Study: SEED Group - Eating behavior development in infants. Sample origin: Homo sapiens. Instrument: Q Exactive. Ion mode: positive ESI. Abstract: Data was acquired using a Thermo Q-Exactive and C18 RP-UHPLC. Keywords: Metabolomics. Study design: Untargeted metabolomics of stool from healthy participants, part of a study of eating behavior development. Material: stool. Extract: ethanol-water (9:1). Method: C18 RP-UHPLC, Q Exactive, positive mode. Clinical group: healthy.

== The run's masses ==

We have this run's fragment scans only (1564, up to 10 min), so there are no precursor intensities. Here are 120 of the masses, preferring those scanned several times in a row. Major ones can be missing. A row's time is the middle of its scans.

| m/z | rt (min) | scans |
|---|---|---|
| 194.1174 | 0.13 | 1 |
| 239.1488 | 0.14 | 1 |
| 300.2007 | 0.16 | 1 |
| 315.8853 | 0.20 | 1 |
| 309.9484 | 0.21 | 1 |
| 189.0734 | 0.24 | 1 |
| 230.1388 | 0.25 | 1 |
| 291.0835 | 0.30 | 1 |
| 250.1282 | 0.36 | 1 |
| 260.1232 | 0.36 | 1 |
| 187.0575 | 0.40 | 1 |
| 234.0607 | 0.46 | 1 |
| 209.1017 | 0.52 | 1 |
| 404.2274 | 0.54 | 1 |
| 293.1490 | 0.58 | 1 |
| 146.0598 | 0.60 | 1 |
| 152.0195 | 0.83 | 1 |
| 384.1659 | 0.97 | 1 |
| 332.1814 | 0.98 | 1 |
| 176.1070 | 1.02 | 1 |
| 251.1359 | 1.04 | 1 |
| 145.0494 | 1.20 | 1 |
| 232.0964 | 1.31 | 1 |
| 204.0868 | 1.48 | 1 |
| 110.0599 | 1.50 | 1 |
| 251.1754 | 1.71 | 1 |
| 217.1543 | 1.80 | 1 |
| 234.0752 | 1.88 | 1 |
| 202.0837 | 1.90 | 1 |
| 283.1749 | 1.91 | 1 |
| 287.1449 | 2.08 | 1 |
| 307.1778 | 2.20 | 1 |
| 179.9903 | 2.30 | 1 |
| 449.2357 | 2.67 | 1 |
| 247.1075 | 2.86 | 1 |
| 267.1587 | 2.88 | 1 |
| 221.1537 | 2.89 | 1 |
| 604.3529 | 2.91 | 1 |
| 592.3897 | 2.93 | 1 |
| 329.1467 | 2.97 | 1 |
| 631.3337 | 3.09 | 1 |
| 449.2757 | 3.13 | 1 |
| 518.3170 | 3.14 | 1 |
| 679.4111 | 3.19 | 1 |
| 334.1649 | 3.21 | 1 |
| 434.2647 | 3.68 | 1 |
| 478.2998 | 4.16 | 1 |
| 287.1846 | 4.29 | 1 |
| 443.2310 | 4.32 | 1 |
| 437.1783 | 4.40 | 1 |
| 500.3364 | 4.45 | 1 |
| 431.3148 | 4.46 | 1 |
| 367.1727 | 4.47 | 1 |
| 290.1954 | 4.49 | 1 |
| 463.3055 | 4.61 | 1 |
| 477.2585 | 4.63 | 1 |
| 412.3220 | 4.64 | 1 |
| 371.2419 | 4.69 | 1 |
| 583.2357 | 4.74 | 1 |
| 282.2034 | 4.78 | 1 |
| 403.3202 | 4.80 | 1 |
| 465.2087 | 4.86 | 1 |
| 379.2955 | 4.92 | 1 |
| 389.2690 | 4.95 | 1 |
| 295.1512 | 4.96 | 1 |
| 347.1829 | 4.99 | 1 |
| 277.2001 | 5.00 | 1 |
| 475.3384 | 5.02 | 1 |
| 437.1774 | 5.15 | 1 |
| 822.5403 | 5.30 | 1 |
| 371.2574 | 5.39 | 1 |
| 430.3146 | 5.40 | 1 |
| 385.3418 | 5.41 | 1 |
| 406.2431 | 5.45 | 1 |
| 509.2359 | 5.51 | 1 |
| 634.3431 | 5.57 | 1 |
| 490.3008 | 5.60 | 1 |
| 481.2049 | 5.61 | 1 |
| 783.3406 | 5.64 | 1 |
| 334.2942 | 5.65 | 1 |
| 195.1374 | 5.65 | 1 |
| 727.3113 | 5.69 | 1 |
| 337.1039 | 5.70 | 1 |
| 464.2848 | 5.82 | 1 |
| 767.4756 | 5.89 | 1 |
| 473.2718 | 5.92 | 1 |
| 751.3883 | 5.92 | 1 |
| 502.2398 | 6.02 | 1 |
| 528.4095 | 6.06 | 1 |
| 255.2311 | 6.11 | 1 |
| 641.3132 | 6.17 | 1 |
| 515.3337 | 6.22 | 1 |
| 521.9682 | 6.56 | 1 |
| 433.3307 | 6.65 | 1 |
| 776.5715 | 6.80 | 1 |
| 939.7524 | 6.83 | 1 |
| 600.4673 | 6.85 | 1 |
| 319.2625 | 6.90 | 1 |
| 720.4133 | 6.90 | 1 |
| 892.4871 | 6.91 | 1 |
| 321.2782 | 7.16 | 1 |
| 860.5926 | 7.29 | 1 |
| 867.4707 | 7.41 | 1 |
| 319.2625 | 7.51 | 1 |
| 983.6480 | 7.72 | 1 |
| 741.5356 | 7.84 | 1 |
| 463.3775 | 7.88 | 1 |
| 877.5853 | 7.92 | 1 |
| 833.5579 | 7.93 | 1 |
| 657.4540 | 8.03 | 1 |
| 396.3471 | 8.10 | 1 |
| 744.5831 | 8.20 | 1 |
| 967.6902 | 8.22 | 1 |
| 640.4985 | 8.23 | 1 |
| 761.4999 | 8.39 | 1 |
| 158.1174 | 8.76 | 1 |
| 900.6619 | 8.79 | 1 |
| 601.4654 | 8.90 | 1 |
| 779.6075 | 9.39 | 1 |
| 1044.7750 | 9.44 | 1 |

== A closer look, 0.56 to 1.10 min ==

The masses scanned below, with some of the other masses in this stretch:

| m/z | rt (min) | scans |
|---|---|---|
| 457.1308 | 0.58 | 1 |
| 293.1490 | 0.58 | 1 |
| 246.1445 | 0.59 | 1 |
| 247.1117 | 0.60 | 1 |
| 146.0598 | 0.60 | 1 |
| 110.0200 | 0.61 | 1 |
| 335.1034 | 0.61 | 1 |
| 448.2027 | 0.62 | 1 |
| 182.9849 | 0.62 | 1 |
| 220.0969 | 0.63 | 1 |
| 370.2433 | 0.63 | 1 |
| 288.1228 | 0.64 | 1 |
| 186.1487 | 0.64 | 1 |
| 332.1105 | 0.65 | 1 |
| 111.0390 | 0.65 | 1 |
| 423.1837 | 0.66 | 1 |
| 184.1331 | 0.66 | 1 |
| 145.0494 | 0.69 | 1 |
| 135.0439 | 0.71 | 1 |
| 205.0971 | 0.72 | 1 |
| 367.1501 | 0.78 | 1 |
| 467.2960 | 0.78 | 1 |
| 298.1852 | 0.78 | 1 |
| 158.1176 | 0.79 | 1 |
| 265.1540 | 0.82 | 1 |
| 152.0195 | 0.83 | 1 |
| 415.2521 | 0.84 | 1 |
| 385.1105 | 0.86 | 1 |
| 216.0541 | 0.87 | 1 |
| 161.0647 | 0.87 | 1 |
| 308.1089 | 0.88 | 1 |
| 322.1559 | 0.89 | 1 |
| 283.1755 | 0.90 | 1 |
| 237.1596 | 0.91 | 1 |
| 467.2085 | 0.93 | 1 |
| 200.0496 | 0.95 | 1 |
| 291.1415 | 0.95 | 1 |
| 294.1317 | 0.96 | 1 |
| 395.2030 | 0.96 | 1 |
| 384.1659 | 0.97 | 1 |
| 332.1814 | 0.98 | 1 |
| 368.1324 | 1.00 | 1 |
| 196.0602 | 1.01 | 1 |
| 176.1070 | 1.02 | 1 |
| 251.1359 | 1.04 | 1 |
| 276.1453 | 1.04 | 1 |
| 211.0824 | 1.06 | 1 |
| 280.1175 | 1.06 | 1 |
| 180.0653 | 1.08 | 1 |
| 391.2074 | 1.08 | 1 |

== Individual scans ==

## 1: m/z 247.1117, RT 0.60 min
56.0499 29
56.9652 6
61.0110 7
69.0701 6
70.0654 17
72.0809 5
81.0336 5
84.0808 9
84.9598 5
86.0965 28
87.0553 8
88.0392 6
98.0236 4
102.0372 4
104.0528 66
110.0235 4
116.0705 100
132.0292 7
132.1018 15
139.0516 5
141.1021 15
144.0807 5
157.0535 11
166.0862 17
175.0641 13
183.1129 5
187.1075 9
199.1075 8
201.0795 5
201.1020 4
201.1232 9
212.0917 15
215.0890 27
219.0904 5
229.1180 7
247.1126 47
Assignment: Tentatively Methionylproline, CSCCC(N)C(=O)N1CCCC1C(=O)O or a related isomer (C10H18N2O3S, [M+H]+). (p = 0.70). Class: Carboxylic acids and derivatives.
Fragment ions:
- m/z 247.1126 C10H19N2O3S+ precursor
- m/z 201.1232 C9H17N2O3+ (CH2S lost)
- m/z 199.1075 C9H15N2O3+ (CH4S lost)
- m/z 187.1075 C8H15N2O3+ (C2H4S lost)
- m/z 183.1129 C9H15N2O2+ (CH4OS lost)
- m/z 166.0862 C9H12NO2+
- m/z 144.0807 C10H10N+
- m/z 141.1021 C7H13N2O+ (C3H6O2S lost)
- m/z 132.1018 C6H14NO2+ (C4H5NOS lost)
- m/z 116.0705 C5H10NO2+ (C5H9NOS lost)
- m/z 104.0528 C4H10NS+ (C6H9NO3 lost)
- m/z 102.0372 C4H8NS+ (C6H11NO3 lost)
- m/z 88.0392 C3H6NO2+ (C7H13NOS lost)
- m/z 87.0553 C3H7N2O+ (C7H12O2S lost)
- m/z 86.0965 C5H12N+ (C5H7NO3S lost)
- m/z 84.0808 C5H10N+ (C5H9NO3S lost)
- m/z 81.0336 C5H5O+ (C5H14N2O2S lost)
- m/z 72.0809 C4H10N+ (C6H9NO3S lost)
- m/z 70.0654 C4H8N+ (C6H11NO3S lost)
- m/z 69.0701 C5H9+ (C5H10N2O3S lost)
- m/z 61.0110 C2H5S+ (C8H14N2O3 lost)
- m/z 56.0499 C3H6N+ (C7H13NO3S lost)

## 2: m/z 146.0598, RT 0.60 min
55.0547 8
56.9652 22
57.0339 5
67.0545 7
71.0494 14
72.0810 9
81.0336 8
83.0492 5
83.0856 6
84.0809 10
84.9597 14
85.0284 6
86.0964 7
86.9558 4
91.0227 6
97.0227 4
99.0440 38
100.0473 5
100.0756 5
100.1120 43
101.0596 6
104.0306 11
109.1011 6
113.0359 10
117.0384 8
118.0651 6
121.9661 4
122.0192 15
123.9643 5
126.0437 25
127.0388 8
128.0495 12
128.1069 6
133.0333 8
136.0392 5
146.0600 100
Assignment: Tentative composition C9H8NO+. Much of the strong signal is not assigned to this ion.

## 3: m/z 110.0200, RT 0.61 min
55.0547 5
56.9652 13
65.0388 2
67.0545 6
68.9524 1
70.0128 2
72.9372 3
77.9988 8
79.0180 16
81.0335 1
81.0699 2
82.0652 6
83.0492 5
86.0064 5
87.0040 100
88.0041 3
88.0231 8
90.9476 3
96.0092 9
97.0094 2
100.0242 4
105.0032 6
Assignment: Likely inorganic or metal-containing ion. This scan alone may not settle the call. (p = 0.89)

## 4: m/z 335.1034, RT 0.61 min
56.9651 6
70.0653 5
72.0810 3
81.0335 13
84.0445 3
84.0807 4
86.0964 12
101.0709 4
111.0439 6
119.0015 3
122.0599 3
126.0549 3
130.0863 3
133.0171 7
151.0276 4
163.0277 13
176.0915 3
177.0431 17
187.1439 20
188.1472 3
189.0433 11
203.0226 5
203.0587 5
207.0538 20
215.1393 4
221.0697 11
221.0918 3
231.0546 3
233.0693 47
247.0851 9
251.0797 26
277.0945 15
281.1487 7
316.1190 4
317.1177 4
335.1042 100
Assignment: Likely metal adduct ion. (p = 0.61)

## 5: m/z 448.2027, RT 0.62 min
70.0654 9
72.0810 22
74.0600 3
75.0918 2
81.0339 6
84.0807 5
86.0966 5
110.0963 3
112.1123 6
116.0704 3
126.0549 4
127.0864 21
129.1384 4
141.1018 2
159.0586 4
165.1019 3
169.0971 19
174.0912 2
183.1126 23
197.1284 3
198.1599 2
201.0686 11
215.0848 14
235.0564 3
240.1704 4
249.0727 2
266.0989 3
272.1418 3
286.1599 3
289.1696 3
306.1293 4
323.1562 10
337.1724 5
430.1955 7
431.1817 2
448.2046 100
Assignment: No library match. Candidate ion formulas, none certain: C23H28F2N3O4+ 0.15. Small ions: 129.1384 C7H17N2+, 126.0549 C6H8NO2+, 116.0704 C5H10NO2+, 112.1123 C7H14N+, 110.0963 C7H12N+, 86.0966 C5H12N+, 84.0807 C5H10N+, 81.0339 C5H5O+, 75.0918 C3H11N2+, 74.0600 C3H8NO+, 72.0810 C4H10N+, 70.0654 C4H8N+.

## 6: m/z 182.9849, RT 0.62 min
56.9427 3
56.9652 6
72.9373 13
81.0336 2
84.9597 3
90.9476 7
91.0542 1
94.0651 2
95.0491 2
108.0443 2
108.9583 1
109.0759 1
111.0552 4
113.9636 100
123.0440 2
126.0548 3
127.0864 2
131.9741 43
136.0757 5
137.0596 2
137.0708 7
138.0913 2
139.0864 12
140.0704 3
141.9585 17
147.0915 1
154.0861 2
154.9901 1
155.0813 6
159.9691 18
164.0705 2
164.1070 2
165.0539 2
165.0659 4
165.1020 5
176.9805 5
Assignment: Likely inorganic or metal-containing ion. (p = 0.80)

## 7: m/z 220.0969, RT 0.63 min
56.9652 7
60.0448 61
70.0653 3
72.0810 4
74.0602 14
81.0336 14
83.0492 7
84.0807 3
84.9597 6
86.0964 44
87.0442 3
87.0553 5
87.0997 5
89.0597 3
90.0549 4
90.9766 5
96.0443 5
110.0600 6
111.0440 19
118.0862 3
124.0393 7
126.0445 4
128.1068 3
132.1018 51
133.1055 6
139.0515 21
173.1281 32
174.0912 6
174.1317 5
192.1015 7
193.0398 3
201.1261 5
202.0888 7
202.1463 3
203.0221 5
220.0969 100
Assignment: Tentative composition C12H14NO3+.

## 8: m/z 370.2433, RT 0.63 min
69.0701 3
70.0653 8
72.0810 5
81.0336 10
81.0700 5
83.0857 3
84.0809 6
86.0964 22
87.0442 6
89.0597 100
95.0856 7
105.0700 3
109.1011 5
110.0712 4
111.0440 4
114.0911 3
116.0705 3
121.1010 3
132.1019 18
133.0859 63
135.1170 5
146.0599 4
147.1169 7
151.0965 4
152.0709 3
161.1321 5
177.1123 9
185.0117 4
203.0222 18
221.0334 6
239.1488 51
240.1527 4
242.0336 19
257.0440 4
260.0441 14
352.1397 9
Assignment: Tentative composition C16H36NO8+. This ion alone may not settle the call. (p = 0.62).
Fragment ions:
- m/z 239.1488 C10H23O6+ (C6H13NO2 lost)
- m/z 177.1123 C8H17O4+ (C8H19NO4 lost)
- m/z 161.1321 C12H17+
- m/z 151.0965 C6H15O4+
- m/z 147.1169 C11H15+
- m/z 135.1170 C10H15+
- m/z 132.1019 C6H14NO2+
- m/z 111.0440 C6H7O2+
- m/z 109.1011 C8H13+
- m/z 95.0856 C7H11+
- m/z 89.0597 C4H9O2+
- m/z 87.0442 C4H7O2+
- m/z 86.0964 C5H12N+
- m/z 84.0809 C5H10N+
- m/z 81.0700 C6H9+
- m/z 81.0336 C5H5O+
- m/z 72.0810 C4H10N+
- m/z 70.0653 C4H8N+

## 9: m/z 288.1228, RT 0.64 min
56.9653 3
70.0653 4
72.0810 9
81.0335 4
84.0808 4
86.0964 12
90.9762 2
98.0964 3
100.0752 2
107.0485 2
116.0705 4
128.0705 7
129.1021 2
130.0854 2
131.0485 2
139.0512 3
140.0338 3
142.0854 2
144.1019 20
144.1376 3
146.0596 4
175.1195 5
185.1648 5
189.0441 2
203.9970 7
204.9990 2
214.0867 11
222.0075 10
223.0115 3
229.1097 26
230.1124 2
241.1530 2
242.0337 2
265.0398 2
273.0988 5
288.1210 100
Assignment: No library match. Candidate ion formulas, none certain: C16H18NO4+ 0.63. If right, neutral C16H17NO4, [M+H]+. If C16H18NO4+: assigned product ions: 214.0867 C13H12NO2+, 146.0596 C9H8NO+, 142.0854 C7H12NO2+, 140.0338 C6H6NO3+, 131.0485 C9H7O+, 130.0854 C6H12NO2+, 128.0705 C6H10NO2+, 116.0705 C5H10NO2+, 107.0485 C7H7O+, 100.0752 C5H10NO+, 98.0964 C6H12N+, 86.0964 C5H12N+, 84.0808 C5H10N+, 81.0335 C5H5O+, 72.0810 C4H10N+, 70.0653 C4H8N+.

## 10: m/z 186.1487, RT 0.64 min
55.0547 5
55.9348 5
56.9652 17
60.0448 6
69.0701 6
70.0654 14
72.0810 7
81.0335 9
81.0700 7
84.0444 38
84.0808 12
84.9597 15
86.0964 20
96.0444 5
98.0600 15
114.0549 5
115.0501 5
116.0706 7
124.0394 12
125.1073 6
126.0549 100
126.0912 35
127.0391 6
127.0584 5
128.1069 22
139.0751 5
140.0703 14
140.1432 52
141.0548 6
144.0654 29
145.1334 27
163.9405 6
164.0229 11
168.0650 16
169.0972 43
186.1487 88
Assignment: Ion C10H20NO2+, likely [M+H]+ of C10H19NO2; structure open.

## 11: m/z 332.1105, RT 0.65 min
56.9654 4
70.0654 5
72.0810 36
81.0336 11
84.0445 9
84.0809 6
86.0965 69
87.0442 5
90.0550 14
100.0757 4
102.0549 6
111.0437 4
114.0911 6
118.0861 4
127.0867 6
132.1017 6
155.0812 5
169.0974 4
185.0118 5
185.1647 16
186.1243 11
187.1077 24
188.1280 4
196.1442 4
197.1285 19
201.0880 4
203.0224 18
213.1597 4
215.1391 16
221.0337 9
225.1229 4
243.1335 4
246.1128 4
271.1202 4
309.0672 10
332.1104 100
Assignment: Tentative composition C15H19NNaO6+. This ion alone may not settle the call. (p = 0.64).
Fragment ions:
- m/z 332.1104 C15H19NNaO6+ precursor
- m/z 246.1128 C14H16NO3+ (CH3NaO3 lost)
- m/z 201.0880 C11H14NaO2+ (C4H5NO4 lost)
- m/z 186.1243 C11H17NNa+ (C4H2O6 lost)
- m/z 132.1017 C6H14NO2+
- m/z 118.0861 C5H12NO2+
- m/z 114.0911 C6H12NO+
- m/z 111.0437 C6H7O2+
- m/z 102.0549 C4H8NO2+
- m/z 100.0757 C5H10NO+
- m/z 90.0550 C3H8NO2+
- m/z 87.0442 C4H7O2+
- m/z 86.0965 C5H12N+
- m/z 84.0809 C5H10N+
- m/z 84.0445 C4H6NO+
- m/z 81.0336 C5H5O+
- m/z 72.0810 C4H10N+
- m/z 70.0654 C4H8N+

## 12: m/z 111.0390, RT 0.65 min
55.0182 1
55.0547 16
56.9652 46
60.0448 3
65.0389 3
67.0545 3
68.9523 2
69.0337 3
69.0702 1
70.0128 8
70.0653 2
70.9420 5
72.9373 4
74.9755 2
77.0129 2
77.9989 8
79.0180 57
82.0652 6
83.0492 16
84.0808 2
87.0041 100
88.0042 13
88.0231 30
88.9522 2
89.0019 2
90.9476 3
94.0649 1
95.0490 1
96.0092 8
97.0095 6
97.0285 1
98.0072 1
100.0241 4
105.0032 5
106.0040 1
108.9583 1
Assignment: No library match. No confident formula.

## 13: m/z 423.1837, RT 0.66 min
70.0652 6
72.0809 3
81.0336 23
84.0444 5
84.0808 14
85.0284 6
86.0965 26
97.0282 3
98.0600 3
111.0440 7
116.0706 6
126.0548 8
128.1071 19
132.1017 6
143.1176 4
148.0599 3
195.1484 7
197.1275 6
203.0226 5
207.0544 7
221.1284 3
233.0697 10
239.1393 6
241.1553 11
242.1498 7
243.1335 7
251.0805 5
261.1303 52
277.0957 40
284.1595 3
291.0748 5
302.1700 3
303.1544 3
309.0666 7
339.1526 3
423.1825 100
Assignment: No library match. No confident formula. Losses from the precursor: C6H10O5 to 261.1303. Small ions: 128.1071 C7H14NO+, 116.0706 C5H10NO2+, 86.0965 C5H12N+, 85.0284 C4H5O2+, 84.0808 C5H10N+, 84.0444 C4H6NO+, 81.0336 C5H5O+, 72.0809 C4H10N+, 70.0652 C4H8N+.

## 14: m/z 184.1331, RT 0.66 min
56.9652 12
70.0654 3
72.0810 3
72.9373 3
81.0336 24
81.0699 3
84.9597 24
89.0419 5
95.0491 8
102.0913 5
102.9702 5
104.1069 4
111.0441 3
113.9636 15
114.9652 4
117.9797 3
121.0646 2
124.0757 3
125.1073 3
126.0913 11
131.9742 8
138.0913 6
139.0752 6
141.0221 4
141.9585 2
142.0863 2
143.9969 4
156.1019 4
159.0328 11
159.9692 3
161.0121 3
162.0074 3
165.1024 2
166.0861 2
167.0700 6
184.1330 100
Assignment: Tentative composition C10H18NO2+.

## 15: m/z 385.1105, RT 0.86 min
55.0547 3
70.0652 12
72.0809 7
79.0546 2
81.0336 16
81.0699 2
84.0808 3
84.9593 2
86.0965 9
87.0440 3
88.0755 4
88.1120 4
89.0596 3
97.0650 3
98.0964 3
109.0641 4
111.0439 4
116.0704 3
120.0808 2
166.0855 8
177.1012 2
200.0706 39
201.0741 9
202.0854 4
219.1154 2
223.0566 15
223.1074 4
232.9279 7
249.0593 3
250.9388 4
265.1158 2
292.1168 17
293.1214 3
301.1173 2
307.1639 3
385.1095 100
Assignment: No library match. No confident formula. Small ions: 120.0808 C8H10N+, 116.0704 C5H10NO2+, 98.0964 C6H12N+, 97.0650 C6H9O+, 89.0596 C4H9O2+, 88.1120 C5H14N+, 88.0755 C4H10NO+, 87.0440 C4H7O2+, 86.0965 C5H12N+, 84.0808 C5H10N+, 81.0699 C6H9+, 81.0336 C5H5O+, 79.0546 C6H7+, 72.0809 C4H10N+, 70.0652 C4H8N+, 55.0547 C4H7+.

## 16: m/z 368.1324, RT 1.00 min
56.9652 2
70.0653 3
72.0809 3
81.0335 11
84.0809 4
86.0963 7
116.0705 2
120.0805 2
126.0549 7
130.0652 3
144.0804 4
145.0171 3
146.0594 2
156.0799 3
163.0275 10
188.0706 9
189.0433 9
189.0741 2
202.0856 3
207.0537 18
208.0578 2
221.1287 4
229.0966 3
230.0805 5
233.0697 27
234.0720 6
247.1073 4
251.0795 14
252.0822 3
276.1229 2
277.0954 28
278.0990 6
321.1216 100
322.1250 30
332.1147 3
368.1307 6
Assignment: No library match. No confident formula. Small ions: 126.0549 C6H8NO2+, 86.0963 C5H12N+, 81.0335 C5H5O+.

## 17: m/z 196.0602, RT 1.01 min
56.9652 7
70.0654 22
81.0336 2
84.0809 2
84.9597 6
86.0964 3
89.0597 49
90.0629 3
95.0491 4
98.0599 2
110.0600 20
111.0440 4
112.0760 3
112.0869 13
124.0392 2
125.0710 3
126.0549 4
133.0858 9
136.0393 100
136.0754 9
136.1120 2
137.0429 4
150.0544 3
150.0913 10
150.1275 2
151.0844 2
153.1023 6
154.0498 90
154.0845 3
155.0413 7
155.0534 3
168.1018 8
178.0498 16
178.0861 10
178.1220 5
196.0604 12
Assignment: Ion C9H10NO4+, likely [M+H]+ of C9H9NO4; structure open. (p = 0.99). Class: Benzene and substituted derivatives.
Fragment ions:
- m/z 196.0604 C9H10NO4+ precursor
- m/z 178.0498 C9H8NO3+ (H2O lost)
- m/z 154.0498 C7H8NO3+ (C2H2O lost)
- m/z 136.0393 C7H6NO2+ (C2H4O2 lost)
- m/z 111.0440 C6H7O2+ (C3H3NO2 lost)
- m/z 110.0600 C6H8NO+ (C3H2O3 lost)
Ranked candidates for C9H9NO4 [M+H]+:
- 3-Acetamido-4-hydroxybenzoic acid, CC(=O)Nc1cc(C(=O)O)ccc1O (0.13)
- other (0.87)

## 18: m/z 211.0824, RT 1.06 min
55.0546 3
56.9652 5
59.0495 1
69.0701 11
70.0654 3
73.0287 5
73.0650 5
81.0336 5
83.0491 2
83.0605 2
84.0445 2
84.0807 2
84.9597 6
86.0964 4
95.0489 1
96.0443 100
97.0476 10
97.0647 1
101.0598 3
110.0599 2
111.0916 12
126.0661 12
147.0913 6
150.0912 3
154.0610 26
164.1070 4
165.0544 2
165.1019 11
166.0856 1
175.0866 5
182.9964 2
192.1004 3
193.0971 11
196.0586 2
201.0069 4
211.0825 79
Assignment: Ion C8H11N4O3+, likely [M+H]+ of C8H10N4O3; structure open. (p = 0.98).
Fragment ions:
- m/z 211.0825 C8H11N4O3+ precursor
- m/z 154.0610 C6H8N3O2+ (C2H3NO lost)
- m/z 126.0661 C5H8N3O+ (C3H3NO2 lost)
- m/z 111.0916 C6H11N2+ (C2N2O3 lost)
- m/z 96.0443 C5H6NO+ (C3H5N3O2 lost)
- m/z 81.0336 C5H5O+ (C3H6N4O2 lost)
- m/z 73.0650 C4H9O+ (C4H2N4O2 lost)
- m/z 73.0287 C3H5O2+ (C5H6N4O lost)
- m/z 69.0701 C5H9+ (C3H2N4O3 lost)
Ranked candidates for C8H10N4O3 [M+H]+:
- 1,3,7-trimethyluric acid, Cn1c(=O)c2c(nc(O)n2C)n(C)c1=O (0.17)
- 1,3,9-trimethyluric acid, Cn1c(=O)c2[nH]c(=O)n(C)c2n(C)c1=O (0.06)
- other (0.77)

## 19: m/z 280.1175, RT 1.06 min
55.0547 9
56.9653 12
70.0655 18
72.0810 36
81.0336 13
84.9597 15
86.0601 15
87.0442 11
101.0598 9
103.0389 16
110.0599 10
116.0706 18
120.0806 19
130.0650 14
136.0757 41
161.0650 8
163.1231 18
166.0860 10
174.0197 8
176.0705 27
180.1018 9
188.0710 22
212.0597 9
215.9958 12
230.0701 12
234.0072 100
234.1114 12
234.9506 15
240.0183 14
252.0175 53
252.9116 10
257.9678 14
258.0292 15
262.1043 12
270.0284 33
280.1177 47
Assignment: Tentative composition C14H18NO5+.

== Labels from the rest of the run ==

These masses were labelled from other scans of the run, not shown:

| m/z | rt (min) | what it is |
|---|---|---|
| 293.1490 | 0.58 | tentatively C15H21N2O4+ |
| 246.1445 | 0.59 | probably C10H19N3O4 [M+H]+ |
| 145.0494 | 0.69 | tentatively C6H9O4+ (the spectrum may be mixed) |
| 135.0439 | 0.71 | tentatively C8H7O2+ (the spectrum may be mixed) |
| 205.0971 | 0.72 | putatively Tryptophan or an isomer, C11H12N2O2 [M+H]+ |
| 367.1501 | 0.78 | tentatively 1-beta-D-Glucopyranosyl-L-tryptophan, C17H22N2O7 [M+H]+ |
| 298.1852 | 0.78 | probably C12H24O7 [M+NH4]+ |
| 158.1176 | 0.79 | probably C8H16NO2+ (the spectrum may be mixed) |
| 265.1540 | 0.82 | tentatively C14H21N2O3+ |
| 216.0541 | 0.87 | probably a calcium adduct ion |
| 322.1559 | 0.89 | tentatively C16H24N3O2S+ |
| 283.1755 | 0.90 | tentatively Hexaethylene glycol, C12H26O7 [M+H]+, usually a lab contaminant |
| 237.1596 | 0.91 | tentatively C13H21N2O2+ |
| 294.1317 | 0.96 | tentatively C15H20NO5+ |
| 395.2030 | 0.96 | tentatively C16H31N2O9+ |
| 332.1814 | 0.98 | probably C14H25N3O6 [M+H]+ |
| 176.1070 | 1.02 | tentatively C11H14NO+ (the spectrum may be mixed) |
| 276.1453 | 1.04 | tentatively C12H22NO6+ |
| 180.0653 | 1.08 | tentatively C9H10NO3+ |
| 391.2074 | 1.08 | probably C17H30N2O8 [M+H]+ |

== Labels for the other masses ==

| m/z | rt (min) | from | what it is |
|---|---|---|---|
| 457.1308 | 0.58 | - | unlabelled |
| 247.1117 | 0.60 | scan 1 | tentatively Methionylproline or an isomer, C10H18N2O3S [M+H]+ |
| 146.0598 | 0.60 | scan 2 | tentatively C9H8NO+ (the spectrum may be mixed) |
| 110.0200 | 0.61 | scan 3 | probably an inorganic or metal-containing ion |
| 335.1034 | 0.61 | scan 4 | probably a metal adduct ion |
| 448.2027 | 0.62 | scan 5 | unlabelled |
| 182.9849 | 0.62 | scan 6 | probably an inorganic or metal-containing ion |
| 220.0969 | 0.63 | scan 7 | tentatively C12H14NO3+ |
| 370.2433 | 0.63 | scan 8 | tentatively C16H36NO8+ |
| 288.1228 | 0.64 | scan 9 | unlabelled |
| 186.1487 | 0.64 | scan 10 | probably C10H19NO2 [M+H]+ |
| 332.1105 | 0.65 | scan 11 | tentatively C15H19NNaO6+ |
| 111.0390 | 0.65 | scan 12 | unlabelled |
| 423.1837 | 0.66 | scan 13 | unlabelled |
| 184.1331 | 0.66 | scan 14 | tentatively C10H18NO2+ |
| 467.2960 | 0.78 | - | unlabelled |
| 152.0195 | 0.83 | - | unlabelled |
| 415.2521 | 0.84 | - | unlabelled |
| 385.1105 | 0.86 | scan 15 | unlabelled |
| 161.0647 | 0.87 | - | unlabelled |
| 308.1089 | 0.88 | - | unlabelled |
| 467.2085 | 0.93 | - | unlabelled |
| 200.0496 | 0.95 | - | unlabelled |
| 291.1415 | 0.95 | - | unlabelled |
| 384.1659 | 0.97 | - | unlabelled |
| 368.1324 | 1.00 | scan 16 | unlabelled |
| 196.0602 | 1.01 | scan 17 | probably C9H9NO4 [M+H]+ |
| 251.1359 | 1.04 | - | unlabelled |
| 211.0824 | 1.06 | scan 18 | probably C8H10N4O3 [M+H]+ |
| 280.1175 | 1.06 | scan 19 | tentatively C14H18NO5+ |